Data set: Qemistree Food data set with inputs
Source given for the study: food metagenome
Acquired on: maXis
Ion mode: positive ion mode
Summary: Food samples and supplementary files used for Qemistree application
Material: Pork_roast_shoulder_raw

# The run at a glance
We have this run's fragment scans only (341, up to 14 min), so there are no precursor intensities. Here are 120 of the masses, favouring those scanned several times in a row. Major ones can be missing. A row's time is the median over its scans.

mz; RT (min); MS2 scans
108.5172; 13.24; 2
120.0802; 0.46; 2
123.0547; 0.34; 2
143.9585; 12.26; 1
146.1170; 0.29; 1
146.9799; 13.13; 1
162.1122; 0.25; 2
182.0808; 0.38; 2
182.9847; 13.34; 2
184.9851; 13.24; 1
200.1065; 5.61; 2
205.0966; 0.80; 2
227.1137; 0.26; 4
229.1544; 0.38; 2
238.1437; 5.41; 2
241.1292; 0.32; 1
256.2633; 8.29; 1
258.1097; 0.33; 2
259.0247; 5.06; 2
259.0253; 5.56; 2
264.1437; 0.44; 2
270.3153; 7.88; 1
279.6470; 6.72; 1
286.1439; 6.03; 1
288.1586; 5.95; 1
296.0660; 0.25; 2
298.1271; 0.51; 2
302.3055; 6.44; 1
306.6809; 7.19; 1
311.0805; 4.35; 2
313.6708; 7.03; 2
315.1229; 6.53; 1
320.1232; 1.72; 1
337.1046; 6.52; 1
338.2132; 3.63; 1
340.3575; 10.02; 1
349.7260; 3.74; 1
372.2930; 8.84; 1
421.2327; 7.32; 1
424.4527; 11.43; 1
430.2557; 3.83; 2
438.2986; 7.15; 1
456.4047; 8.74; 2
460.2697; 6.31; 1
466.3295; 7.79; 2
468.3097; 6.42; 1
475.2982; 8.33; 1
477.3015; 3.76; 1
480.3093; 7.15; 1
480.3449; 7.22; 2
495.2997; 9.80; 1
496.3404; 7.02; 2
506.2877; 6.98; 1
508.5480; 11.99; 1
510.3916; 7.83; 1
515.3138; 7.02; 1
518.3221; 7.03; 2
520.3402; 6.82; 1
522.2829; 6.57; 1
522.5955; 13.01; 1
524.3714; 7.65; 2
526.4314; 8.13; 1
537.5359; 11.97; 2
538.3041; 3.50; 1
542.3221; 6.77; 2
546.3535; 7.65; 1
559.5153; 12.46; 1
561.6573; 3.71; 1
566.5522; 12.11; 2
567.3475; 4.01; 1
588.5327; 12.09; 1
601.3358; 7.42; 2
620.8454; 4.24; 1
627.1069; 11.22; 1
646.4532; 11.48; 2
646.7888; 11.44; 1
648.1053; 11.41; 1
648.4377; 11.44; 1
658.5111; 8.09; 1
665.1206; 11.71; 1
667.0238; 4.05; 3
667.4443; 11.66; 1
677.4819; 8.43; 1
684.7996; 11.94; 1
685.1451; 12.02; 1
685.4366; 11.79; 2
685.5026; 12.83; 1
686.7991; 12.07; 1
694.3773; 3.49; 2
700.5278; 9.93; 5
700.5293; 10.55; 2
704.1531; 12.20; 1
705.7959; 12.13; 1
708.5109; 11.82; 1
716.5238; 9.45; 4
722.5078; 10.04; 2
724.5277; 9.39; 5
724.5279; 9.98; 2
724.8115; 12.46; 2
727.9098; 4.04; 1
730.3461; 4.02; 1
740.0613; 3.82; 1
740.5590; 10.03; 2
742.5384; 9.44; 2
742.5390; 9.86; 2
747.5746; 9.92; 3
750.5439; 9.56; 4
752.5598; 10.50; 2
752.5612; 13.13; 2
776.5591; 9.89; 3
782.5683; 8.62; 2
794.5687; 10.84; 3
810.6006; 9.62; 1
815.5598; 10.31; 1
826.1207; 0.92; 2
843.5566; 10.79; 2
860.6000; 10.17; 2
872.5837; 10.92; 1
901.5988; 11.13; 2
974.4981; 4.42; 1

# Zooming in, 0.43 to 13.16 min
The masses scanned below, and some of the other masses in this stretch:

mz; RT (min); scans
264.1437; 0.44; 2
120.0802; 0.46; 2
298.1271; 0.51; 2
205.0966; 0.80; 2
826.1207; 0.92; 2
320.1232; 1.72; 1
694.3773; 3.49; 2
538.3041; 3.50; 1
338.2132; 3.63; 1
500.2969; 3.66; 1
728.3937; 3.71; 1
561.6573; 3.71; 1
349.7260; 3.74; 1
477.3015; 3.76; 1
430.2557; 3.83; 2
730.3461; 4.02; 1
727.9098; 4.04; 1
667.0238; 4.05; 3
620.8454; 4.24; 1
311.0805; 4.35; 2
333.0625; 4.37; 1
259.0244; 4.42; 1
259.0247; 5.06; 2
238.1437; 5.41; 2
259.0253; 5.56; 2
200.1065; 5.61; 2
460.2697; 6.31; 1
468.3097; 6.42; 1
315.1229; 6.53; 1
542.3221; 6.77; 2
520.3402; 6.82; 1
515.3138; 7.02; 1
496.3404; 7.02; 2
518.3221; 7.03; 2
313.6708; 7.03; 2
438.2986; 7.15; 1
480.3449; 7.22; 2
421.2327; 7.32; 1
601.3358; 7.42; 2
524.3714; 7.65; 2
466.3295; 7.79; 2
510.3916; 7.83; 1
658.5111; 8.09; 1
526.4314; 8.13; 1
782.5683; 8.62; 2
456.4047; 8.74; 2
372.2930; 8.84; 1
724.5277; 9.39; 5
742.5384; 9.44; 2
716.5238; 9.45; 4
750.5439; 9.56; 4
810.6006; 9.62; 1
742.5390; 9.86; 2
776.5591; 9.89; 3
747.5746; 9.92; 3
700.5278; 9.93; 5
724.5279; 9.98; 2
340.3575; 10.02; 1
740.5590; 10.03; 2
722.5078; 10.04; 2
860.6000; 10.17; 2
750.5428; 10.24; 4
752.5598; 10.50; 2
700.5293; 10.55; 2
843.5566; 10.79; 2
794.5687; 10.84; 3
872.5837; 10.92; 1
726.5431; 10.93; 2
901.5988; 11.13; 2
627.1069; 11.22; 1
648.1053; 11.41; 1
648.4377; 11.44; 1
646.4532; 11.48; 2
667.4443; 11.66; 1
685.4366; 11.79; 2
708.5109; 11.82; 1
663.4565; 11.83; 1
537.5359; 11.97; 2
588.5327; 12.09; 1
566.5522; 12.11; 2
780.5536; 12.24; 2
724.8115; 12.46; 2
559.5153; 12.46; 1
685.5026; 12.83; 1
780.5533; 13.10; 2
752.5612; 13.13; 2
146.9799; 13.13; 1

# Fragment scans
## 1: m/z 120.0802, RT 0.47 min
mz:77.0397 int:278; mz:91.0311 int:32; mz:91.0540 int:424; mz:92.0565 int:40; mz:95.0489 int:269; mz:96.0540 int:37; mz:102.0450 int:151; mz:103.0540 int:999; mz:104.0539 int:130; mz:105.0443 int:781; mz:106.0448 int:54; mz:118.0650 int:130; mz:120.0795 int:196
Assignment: Tentative composition C8H10N+. May be an in-source fragment.

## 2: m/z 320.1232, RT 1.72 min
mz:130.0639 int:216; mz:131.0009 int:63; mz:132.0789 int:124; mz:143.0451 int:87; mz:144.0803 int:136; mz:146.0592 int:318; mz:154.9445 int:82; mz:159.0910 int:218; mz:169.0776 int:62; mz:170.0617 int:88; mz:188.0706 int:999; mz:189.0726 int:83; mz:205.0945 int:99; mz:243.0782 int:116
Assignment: Tentatively aspartyltryptophan, NC(CC(=O)O)C(=O)NC(Cc1c[nH]c2ccccc12)C(=O)O or a related isomer (C15H17N3O5, [M+H]+). Confidence 0.62. Class: Carboxylic acids and derivatives.
Fragment ions: 188.0706: C11H10NO2+ | 159.0910: C10H11N2+ | 146.0592: C9H8NO+ | 144.0803: C10H10N+ | 143.0451: C5H7N2O3+ | 130.0639: C9H8N+

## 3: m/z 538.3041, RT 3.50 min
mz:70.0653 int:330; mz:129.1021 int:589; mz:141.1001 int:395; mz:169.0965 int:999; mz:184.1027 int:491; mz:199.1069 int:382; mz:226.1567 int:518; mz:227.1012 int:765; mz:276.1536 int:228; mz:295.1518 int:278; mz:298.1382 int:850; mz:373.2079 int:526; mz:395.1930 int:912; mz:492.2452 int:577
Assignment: Fragments with one fitting formula: 70.0653 C4H8N+. No formula scored well. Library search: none.

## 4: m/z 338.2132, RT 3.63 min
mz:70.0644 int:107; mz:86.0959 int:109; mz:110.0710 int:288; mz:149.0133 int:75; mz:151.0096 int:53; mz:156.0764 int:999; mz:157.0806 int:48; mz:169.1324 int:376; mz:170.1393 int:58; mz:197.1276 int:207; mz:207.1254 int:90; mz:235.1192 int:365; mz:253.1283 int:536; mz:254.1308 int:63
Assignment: Fragments with one fitting formula: 86.0959 C5H12N+, 70.0644 C4H8N+. No formula scored well. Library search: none.

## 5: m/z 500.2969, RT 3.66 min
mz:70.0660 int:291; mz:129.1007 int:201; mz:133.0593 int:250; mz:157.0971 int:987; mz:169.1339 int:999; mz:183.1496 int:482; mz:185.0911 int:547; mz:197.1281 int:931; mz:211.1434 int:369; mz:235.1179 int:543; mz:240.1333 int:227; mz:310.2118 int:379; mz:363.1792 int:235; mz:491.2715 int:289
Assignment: Fragments with one fitting formula: 169.1339 C9H17N2O+, 70.0660 C4H8N+. Ranked ion formulas (unconfirmed): C24H42N3O8+, score 0.11. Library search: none.

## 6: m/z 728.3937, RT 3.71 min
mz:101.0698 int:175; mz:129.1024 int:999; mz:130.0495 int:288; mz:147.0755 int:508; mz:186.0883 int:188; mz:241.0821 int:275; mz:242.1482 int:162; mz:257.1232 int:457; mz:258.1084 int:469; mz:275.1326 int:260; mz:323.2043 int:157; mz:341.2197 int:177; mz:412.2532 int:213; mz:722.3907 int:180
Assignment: Fragments with one fitting formula: 147.0755 C5H11N2O3+, 130.0495 C5H8NO3+, 129.1024 C6H13N2O+, 101.0698 C4H9N2O+. No formula scored well. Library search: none.

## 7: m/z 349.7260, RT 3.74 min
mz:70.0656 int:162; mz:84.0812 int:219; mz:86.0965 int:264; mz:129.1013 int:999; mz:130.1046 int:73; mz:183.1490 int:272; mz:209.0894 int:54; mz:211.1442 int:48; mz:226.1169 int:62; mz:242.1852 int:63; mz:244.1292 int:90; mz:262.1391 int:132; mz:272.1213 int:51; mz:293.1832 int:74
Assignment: Fragments with one fitting formula: 86.0965 C5H12N+, 84.0812 C5H10N+, 70.0656 C4H8N+. No formula scored well. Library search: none.

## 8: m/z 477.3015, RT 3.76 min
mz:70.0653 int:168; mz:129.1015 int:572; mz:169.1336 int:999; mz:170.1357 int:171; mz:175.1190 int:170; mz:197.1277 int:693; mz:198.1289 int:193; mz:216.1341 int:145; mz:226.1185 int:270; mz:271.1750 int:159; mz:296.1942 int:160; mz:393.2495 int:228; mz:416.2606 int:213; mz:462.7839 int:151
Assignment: Fragments with one fitting formula: 70.0653 C4H8N+. No formula scored well. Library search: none.

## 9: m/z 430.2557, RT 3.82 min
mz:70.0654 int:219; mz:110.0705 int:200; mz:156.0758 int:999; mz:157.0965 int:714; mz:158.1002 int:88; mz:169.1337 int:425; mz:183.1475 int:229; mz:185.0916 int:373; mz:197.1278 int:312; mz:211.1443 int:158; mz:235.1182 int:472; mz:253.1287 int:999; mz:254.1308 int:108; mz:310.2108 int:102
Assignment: Fragments with one fitting formula: 169.1337 C9H17N2O+, 156.0758 C6H10N3O2+, 70.0654 C4H8N+. Ranked ion formulas (unconfirmed): C20H36N3O7+, score 0.09. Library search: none.

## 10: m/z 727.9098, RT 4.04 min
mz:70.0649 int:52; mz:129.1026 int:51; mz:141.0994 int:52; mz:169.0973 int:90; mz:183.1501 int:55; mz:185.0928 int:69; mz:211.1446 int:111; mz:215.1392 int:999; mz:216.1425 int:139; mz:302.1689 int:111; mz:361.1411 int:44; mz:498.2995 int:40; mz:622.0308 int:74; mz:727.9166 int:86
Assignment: Fragments with one fitting formula: 129.1026 C6H13N2O+, 70.0649 C4H8N+. No formula scored well. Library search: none.

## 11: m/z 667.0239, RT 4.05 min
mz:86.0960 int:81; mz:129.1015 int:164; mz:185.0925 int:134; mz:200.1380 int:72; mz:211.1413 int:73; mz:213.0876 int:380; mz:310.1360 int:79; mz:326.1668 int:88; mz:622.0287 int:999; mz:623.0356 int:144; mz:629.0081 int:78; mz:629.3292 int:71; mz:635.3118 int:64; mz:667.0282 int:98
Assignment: Mass differences fit CO2 to 623.0356. Fragments with one fitting formula: 86.0960 C5H12N+. No formula scored well. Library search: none.

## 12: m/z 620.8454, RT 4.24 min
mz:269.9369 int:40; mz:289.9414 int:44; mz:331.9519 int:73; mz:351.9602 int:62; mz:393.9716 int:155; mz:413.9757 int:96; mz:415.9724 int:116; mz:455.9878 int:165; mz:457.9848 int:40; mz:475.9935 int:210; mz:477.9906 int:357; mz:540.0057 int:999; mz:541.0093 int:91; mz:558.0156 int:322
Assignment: Reads as inorganic or metal-containing ion. Confidence 0.80.

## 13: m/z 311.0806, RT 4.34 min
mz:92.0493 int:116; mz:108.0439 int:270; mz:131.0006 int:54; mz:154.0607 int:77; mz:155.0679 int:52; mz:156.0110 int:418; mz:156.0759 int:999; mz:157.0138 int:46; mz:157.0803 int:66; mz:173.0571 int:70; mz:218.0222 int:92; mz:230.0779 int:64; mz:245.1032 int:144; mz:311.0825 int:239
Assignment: [M+H]+ of C12H14N4O4S, probably Sulfadimethoxine, COc1cc(NS(=O)(=O)c2ccc(N)cc2)nc(OC)n1. Confidence 0.79. Class: Benzene and substituted derivatives.
Fragment ions: 311.0825: precursor | 245.1032: C12H13N4O2+ loss of H2O2S | 218.0222: C6H8N3O4S+ from *S(=O)(=O)Nc1cc(OC)nc(OC)n1 | 156.0759: C6H10N3O2+ from *Nc1cc(OC)nc(OC)n1 | 156.0110: C6H6NO2S+ from *S(=O)(=O)c1ccc(N)cc1 | 154.0607: C6H8N3O2+ from *Nc1cc(OC)nc(OC)n1 | 108.0439: C6H6NO+ | 92.0493: C6H6N+ from *c1ccc(N)cc1
Chance of each structure for C12H14N4O4S [M+H]+: Sulfadimethoxine, COc1cc(NS(=O)(=O)c2ccc(N)cc2)nc(OC)n1 (79%) | sulphamoprine, COc1cc(OC)nc(NS(=O)(=O)c2ccc(N)cc2)n1 (9%) | Sulfadoxine, COc1ncnc(NS(=O)(=O)c2ccc(N)cc2)c1OC (5%) | none of these (7%)

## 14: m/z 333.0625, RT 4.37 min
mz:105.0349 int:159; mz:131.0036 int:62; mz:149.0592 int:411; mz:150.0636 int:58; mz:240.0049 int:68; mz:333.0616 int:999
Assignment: Elutes with scan 13, and the two masses fit one molecule, C12H14N4O4S, as [M+H]+ there and [M+Na]+ here. [M+Na]+ of C12H14N4O4S, probably Sulfadimethoxine, COc1cc(NS(=O)(=O)c2ccc(N)cc2)nc(OC)n1. Confidence 0.74. Class: Benzene and substituted derivatives. Another ion of the same compound would help confirm this.
Fragment ions: 333.0616: precursor | 149.0592: C9H9O2+

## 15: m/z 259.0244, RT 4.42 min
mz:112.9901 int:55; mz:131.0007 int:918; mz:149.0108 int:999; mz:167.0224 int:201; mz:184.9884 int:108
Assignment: Reads as metal adduct ion. Confidence 0.82.

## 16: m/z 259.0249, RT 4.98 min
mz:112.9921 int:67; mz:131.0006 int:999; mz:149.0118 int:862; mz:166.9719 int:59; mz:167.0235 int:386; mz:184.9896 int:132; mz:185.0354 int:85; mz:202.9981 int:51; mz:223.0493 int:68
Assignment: Reads as metal adduct ion. Confidence 0.82.

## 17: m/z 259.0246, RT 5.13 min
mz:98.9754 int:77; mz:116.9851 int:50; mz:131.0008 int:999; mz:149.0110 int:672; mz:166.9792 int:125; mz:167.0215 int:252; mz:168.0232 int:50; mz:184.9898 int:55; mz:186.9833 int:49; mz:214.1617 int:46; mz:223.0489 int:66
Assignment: Reads as metal adduct ion. Confidence 0.82.

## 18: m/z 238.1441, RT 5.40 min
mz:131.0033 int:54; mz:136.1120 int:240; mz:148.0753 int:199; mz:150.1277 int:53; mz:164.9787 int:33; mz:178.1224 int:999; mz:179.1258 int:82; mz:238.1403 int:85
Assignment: Likely formula C13H19NO3 ([M+H]+, ion C13H20NO3+). Confidence 0.84.
Fragment ions: 238.1403: precursor | 178.1224: C11H16NO+ loss of C2H4O2 | 150.1277: C10H16N+ loss of C3H4O3 | 148.0753: C9H10NO+ loss of C4H10O2 | 136.1120: C9H14N+

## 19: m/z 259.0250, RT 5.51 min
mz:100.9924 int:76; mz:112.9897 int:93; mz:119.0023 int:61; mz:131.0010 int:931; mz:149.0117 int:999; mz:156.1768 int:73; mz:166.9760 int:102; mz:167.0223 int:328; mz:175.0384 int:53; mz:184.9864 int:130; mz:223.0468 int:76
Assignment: Reads as metal adduct ion. Confidence 0.82.

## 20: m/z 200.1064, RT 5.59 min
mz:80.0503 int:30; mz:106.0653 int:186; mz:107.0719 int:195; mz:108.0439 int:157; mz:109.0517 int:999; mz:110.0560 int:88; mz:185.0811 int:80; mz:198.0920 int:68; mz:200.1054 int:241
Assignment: Tentatively 3-(4-methylanilino)phenol, Cc1ccc(Nc2cccc(O)c2)cc1 or a related isomer (C13H13NO, [M+H]+). Confidence 0.51. Class: Benzene and substituted derivatives.
Fragment ions: 200.1054: precursor | 109.0517: C6H7NO+• | 108.0439: C6H6NO+ loss of C7H8 | 107.0719: C7H9N+• | 106.0653: C7H8N+ loss of C6H6O

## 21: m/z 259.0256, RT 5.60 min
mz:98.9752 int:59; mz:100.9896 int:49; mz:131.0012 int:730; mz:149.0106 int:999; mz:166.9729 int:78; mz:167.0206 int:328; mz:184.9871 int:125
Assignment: Reads as metal adduct ion. Confidence 0.82.

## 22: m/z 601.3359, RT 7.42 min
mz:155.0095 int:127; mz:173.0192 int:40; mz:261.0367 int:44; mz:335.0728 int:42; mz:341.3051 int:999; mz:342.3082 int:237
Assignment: Likely the lipid LPI 18:0 (C27H53O12P, [M+H]+). Confidence 0.78.
Fragment ions: 341.3051: C21H41O3+ | 335.0728: C9H20O11P+ | 155.0095: C3H8O5P+

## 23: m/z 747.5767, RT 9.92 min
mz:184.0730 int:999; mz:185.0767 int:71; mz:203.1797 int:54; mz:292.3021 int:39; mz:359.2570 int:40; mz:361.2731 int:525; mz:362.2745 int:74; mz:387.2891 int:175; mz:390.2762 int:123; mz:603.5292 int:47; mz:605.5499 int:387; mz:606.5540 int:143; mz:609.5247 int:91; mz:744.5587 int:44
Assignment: Ranked ion formulas (unconfirmed): C43H80NaO8+, score 0.11. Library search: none.

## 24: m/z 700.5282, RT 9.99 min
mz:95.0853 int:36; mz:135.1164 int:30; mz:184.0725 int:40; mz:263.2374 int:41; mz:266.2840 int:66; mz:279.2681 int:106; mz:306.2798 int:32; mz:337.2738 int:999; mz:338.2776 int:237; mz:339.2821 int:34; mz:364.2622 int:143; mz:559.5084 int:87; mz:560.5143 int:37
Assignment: Likely formula C39H74NO7P ([M+H]+, ion C39H75NO7P+). Confidence 1.00. Class: Glycerophospholipids.
Fragment ions: 559.5084: C37H67O3+ | 337.2738: C21H37O3+ | 279.2681: C19H35O+ | 266.2840: C18H36N+ | 263.2374: C18H31O+

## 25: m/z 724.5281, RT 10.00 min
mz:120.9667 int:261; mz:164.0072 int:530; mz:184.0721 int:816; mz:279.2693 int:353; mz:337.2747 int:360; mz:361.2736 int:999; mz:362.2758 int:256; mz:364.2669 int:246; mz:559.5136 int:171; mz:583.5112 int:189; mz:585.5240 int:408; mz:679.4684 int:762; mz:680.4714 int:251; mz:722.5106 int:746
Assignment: Ion formula C41H75NO7P+; adduct and structure open. Confidence 0.92. Class: Glycerophospholipids.
Fragment ions: 679.4684: C39H68O7P+ loss of C2H7N | 585.5240: C39H69O3+ | 583.5112: C39H67O3+ | 361.2736: C23H37O3+ | 279.2693: C19H35O+ | 184.0721: C5H15NO4P+

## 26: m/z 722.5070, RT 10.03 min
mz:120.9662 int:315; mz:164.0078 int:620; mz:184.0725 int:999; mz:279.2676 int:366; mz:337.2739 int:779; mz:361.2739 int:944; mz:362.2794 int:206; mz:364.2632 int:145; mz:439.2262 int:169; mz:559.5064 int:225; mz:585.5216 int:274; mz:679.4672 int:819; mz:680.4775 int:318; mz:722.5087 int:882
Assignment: Tentative composition C39H74NNaO7P+. Confidence 0.69. Class: Glycerophospholipids.
Fragment ions: 722.5087: precursor | 679.4672: C37H69NaO7P+ loss of C2H5N | 585.5216: C37H70NaO3+ | 364.2632: C25H34NO+ | 361.2739: C23H37O3+ | 337.2739: C21H37O3+ | 279.2676: C19H35O+ | 164.0078: C2H8NNaO4P+

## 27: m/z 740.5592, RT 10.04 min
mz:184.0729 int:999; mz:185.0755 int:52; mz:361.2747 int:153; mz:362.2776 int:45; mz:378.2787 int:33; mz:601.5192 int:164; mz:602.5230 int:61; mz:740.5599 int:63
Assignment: Lipid: PC O-34:4 (C42H78NO7P, [M+H]+). Only the total of carbons and double bonds is known.
Fragment ions: 740.5599: precursor | 601.5192: C39H69O4+ | 361.2747: C23H37O3+ | 184.0729: C5H15NO4P+

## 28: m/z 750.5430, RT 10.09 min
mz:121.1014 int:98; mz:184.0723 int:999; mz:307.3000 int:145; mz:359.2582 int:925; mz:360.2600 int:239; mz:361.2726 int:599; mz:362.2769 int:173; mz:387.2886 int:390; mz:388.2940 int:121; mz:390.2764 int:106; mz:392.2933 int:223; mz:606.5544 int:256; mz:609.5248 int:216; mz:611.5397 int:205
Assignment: Ion formula C43H77NO7P+; adduct and structure open. Confidence 1.00. Class: Glycerophospholipids.
Fragment ions: 611.5397: C41H71O3+ | 609.5248: C41H69O3+ | 387.2886: C25H39O3+ | 361.2726: C23H37O3+ | 359.2582: C23H35O3+ | 307.3000: C21H39O+ | 184.0723: C5H15NO4P+ | 121.1014: C9H13+

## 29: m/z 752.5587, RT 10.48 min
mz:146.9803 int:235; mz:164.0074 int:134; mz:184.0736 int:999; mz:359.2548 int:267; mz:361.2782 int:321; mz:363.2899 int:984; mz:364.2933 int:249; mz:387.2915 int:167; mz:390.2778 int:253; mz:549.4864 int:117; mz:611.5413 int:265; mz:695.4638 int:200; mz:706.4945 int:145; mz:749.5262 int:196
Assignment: Ion formula C43H79NO7P+; adduct and structure open. Confidence 0.96. Class: Glycerophospholipids.
Fragment ions: 706.4945: C41H71O7P+• | 611.5413: C41H71O3+ | 549.4864: C35H65O4+ | 363.2899: C23H39O3+ | 359.2548: C23H35O3+ | 184.0736: C5H15NO4P+

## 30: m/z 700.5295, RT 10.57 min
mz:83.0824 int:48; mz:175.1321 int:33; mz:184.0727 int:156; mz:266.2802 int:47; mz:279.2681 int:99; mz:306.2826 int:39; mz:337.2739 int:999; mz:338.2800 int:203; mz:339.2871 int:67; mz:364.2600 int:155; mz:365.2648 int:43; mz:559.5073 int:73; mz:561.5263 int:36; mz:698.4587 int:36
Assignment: Ion formula C39H75NO7P+; adduct and structure open. Confidence 1.00. Class: Glycerophospholipids.
Fragment ions: 559.5073: C37H67O3+ | 339.2871: C21H39O3+ | 337.2739: C21H37O3+ | 279.2681: C19H35O+ | 184.0727: C5H15NO4P+

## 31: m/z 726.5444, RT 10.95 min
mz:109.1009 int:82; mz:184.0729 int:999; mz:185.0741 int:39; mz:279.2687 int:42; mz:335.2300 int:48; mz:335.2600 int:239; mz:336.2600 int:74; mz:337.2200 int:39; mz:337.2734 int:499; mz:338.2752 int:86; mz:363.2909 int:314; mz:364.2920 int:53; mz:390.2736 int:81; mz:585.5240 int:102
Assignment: Ion formula C41H77NO7P+; adduct and structure open. Confidence 0.95. Class: Glycerophospholipids.
Fragment ions: 585.5240: C39H69O3+ | 390.2736: C20H41NO4P+ | 337.2734: C21H37O3+ | 335.2600: C24H33N+• | 279.2687: C19H35O+ | 184.0729: C5H15NO4P+ | 109.1009: C8H13+

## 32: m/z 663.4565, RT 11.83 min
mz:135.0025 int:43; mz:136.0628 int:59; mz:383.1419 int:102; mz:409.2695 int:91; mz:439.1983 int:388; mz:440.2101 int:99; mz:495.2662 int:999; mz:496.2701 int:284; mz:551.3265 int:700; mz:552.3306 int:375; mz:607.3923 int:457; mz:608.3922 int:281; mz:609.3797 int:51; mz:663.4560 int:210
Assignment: [M+H]+ of Tris(2,4-di-tert-butylphenyl)phosphate (C42H63O4P); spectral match. CC(C)(C)c1ccc(OP(=O)(Oc2ccc(C(C)(C)C)cc2C(C)(C)C)Oc2ccc(C(C)(C)C)cc2C(C)(C)C)c(C(C)(C)C)c1. Belongs to Organic phosphoric acids and derivatives.
Fragment ions: 663.4560: precursor | 607.3923: C38H56O4P+ loss of C4H8 | 552.3306: C34H49O4P+• | 551.3265: C34H48O4P+ | 495.2662: C30H40O4P+ | 383.1419: C22H24O4P+

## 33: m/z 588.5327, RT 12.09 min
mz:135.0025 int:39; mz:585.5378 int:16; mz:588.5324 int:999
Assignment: Ion formula C36H71NNaO3+; adduct and structure open. Another ion of the same compound would help confirm this.

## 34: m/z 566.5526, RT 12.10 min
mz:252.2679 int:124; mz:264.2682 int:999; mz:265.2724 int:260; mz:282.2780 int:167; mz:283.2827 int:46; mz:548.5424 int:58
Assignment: Level 3: Cer 18:1;O2/18:0 | C36H71NO3 | [M+H]+. Double-bond positions are not determined.
Fragment ions: 548.5424: C36H70NO2+ loss of H2O | 282.2780: C18H36NO+ | 264.2682: C18H34N+ | 252.2679: C17H34N+

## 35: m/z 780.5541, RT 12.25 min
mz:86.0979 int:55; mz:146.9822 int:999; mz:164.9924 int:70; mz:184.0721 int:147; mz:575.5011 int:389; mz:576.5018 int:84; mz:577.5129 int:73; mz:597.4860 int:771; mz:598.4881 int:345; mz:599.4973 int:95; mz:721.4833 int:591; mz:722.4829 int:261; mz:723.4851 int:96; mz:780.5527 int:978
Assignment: Likely formula C42H80NO8P ([M+Na]+, ion C42H80NNaO8P+). Confidence 0.74. Class: Glycerophospholipids.
Fragment ions: 780.5527: precursor | 722.4829: C39H72NaO8P+• | 164.9924: C2H7NaO5P+ | 146.9822: C2H5NaO4P+

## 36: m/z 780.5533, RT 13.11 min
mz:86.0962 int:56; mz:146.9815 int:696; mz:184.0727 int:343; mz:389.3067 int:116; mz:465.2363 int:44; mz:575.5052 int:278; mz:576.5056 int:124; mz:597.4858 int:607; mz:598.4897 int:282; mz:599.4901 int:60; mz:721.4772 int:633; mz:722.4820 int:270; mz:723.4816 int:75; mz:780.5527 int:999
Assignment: Tentatively the lipid PC 34:2 (C42H80NO8P, [M+Na]+). Confidence 0.59.
Fragment ions: 780.5527: precursor | 721.4772: C39H71NaO8P+ loss of C3H9N | 465.2363: C23H39NaO6P+ | 146.9815: C2H5NaO4P+ | 86.0962: C5H12N+

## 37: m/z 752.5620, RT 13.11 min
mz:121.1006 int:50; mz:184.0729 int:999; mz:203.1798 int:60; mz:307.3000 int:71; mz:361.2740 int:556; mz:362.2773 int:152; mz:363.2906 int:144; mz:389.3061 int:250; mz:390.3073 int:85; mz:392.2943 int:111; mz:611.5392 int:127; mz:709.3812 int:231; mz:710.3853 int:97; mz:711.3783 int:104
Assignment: Ion formula C43H79NO7P+; adduct and structure open. Confidence 0.99. Class: Glycerophospholipids.
Fragment ions: 611.5392: C41H71O3+ | 361.2740: C23H37O3+ | 307.3000: C21H39O+ | 203.1798: C15H23+ | 184.0729: C5H15NO4P+ | 121.1006: C9H13+

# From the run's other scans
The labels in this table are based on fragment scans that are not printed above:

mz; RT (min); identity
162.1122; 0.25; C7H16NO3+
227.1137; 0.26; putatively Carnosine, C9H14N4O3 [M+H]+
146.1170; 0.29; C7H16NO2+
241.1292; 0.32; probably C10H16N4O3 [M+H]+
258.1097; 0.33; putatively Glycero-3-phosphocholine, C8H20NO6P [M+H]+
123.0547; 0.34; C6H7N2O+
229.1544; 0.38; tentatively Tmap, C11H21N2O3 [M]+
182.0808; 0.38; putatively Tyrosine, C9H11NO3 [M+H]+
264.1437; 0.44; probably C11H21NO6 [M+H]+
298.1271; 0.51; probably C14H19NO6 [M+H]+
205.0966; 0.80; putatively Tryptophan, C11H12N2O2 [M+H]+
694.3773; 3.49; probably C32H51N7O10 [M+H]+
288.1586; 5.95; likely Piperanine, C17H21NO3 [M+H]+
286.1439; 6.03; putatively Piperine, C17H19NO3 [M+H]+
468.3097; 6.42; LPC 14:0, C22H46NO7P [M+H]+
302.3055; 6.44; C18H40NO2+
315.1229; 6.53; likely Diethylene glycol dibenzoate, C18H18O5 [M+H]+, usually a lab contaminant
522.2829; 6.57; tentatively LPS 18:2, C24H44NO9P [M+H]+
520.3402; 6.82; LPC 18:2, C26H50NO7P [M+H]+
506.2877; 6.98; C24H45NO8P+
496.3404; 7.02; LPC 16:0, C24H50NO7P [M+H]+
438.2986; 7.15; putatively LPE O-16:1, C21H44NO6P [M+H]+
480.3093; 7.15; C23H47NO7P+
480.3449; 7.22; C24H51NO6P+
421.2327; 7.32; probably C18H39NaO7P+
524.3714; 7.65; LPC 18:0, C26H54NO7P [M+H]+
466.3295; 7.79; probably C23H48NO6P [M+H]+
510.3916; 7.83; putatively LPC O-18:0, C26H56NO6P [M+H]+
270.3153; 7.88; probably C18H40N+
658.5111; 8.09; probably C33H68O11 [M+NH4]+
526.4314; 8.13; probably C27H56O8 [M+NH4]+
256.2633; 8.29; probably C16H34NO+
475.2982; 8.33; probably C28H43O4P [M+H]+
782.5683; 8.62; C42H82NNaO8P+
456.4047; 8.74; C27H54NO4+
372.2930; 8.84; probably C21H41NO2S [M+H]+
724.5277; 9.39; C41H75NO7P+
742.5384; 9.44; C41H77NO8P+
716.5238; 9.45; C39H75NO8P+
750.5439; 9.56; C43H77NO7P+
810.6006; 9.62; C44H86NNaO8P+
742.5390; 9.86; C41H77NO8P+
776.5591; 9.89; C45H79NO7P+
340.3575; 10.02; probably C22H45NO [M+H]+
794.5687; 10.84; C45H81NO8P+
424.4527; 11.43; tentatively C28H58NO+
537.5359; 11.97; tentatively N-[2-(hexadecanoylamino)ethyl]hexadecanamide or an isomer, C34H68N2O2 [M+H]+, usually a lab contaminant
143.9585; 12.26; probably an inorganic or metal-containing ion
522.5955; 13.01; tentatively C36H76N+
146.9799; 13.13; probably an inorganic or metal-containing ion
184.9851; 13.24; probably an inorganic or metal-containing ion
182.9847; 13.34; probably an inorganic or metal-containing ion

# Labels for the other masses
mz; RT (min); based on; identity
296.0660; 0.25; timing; probably [M+K]+ of the molecule that gives 258.1097 (putatively Glycero-3-phosphocholine)
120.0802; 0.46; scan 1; tentatively C8H10N+
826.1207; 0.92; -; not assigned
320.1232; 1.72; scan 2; tentatively aspartyltryptophan or an isomer, C15H17N3O5 [M+H]+
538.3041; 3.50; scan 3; not assigned
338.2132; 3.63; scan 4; not assigned
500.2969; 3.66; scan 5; not assigned
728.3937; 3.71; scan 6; not assigned
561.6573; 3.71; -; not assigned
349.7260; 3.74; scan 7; not assigned
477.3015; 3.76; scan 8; not assigned
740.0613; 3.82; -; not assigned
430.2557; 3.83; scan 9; not assigned
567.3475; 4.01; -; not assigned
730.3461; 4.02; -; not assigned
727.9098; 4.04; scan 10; not assigned
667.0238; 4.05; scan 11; not assigned
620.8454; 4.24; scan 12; probably an inorganic or metal-containing ion
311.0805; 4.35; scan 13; likely Sulfadimethoxine, C12H14N4O4S [M+H]+, often an added standard
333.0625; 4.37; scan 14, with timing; probably [M+Na]+ of the molecule that gives 311.0805 (likely Sulfadimethoxine), often an added standard
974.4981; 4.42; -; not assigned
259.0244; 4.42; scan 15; probably a metal adduct ion
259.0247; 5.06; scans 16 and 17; probably a metal adduct ion
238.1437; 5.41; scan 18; probably C13H19NO3 [M+H]+
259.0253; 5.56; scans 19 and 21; probably a metal adduct ion
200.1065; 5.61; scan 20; tentatively 3-(4-methylanilino)phenol or an isomer, C13H13NO [M+H]+
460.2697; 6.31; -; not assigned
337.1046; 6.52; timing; probably [M+Na]+ of the molecule that gives 315.1229 (likely Diethylene glycol dibenzoate), usually a lab contaminant
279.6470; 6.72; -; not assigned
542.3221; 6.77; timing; probably [M+Na]+ of the molecule that gives 520.3402 (LPC 18:2)
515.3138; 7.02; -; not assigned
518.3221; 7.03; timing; probably [M+Na]+ of the molecule that gives 496.3404 (LPC 16:0)
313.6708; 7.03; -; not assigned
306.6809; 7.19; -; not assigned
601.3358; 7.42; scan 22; likely LPI 18:0, C27H53O12P [M+H]+
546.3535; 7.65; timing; probably [M+Na]+ of the molecule that gives 524.3714 (LPC 18:0)
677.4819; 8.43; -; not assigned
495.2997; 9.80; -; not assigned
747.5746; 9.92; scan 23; not assigned
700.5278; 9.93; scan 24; probably C39H74NO7P [M+H]+
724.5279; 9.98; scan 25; C41H75NO7P+
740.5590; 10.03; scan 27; PC O-34:4, C42H78NO7P [M+H]+
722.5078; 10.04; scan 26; tentatively C39H74NNaO7P+
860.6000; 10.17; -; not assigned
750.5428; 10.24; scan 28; C43H77NO7P+
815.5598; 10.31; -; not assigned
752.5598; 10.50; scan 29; C43H79NO7P+
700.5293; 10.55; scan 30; C39H75NO7P+
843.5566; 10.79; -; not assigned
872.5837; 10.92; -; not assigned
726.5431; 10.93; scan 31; C41H77NO7P+
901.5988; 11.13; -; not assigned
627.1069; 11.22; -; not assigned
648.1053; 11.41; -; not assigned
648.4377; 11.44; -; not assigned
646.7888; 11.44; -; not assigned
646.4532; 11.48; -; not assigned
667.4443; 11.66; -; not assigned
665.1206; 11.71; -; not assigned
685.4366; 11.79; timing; probably [M+Na]+ of the molecule that gives 663.4565 (putatively Tris(2,4-di-tert-butylphenyl)phosphate), usually a lab contaminant
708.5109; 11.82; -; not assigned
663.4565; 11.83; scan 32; putatively Tris(2,4-di-tert-butylphenyl)phosphate, C42H63O4P [M+H]+, usually a lab contaminant
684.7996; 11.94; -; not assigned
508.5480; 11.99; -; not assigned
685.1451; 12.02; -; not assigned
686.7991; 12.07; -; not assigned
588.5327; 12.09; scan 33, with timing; probably [M+Na]+ of the molecule that gives 566.5522 (Cer 18:1;O2/18:0)
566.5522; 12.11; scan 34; Cer 18:1;O2/18:0, C36H71NO3 [M+H]+
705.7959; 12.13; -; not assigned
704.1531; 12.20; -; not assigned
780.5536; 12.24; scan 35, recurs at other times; probably C42H80NO8P [M+Na]+ (perhaps background, or a peak's tail)
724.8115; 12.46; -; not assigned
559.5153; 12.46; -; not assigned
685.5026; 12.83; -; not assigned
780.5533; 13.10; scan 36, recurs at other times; tentatively PC 34:2, C42H80NO8P [M+Na]+ (perhaps background, or a peak's tail)
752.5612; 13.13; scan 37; C43H79NO7P+
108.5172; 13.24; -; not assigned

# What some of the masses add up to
- At 0.33 min, 2 masses probably come from one molecule, putatively Glycero-3-phosphocholine (C8H20NO6P): 258.1097 [M+H]+ and 296.0660 [M+K]+.
- At 4.35 min, 2 masses probably come from one molecule, likely Sulfadimethoxine (C12H14N4O4S), often an added standard: 311.0805 [M+H]+ and 333.0625 [M+Na]+.
- At 6.53 min, 2 masses probably come from one molecule, likely Diethylene glycol dibenzoate (C18H18O5), usually a lab contaminant: 315.1229 [M+H]+ and 337.1046 [M+Na]+.
- At 6.82 min, 2 masses probably come from one molecule, LPC 18:2 (C26H50NO7P): 520.3402 [M+H]+ and 542.3221 [M+Na]+.
- At 7.02 min, 2 masses probably come from one molecule, LPC 16:0 (C24H50NO7P): 496.3404 [M+H]+ and 518.3221 [M+Na]+.
- At 7.65 min, 2 masses probably come from one molecule, LPC 18:0 (C26H54NO7P): 524.3714 [M+H]+ and 546.3535 [M+Na]+.
- At 11.83 min, 2 masses probably come from one molecule, putatively Tris(2,4-di-tert-butylphenyl)phosphate (C42H63O4P), usually a lab contaminant: 663.4565 [M+H]+ and 685.4366 [M+Na]+.
- At 12.11 min, 2 masses probably come from one molecule, Cer 18:1;O2/18:0 (C36H71NO3): 566.5522 [M+H]+ and 588.5327 [M+Na]+.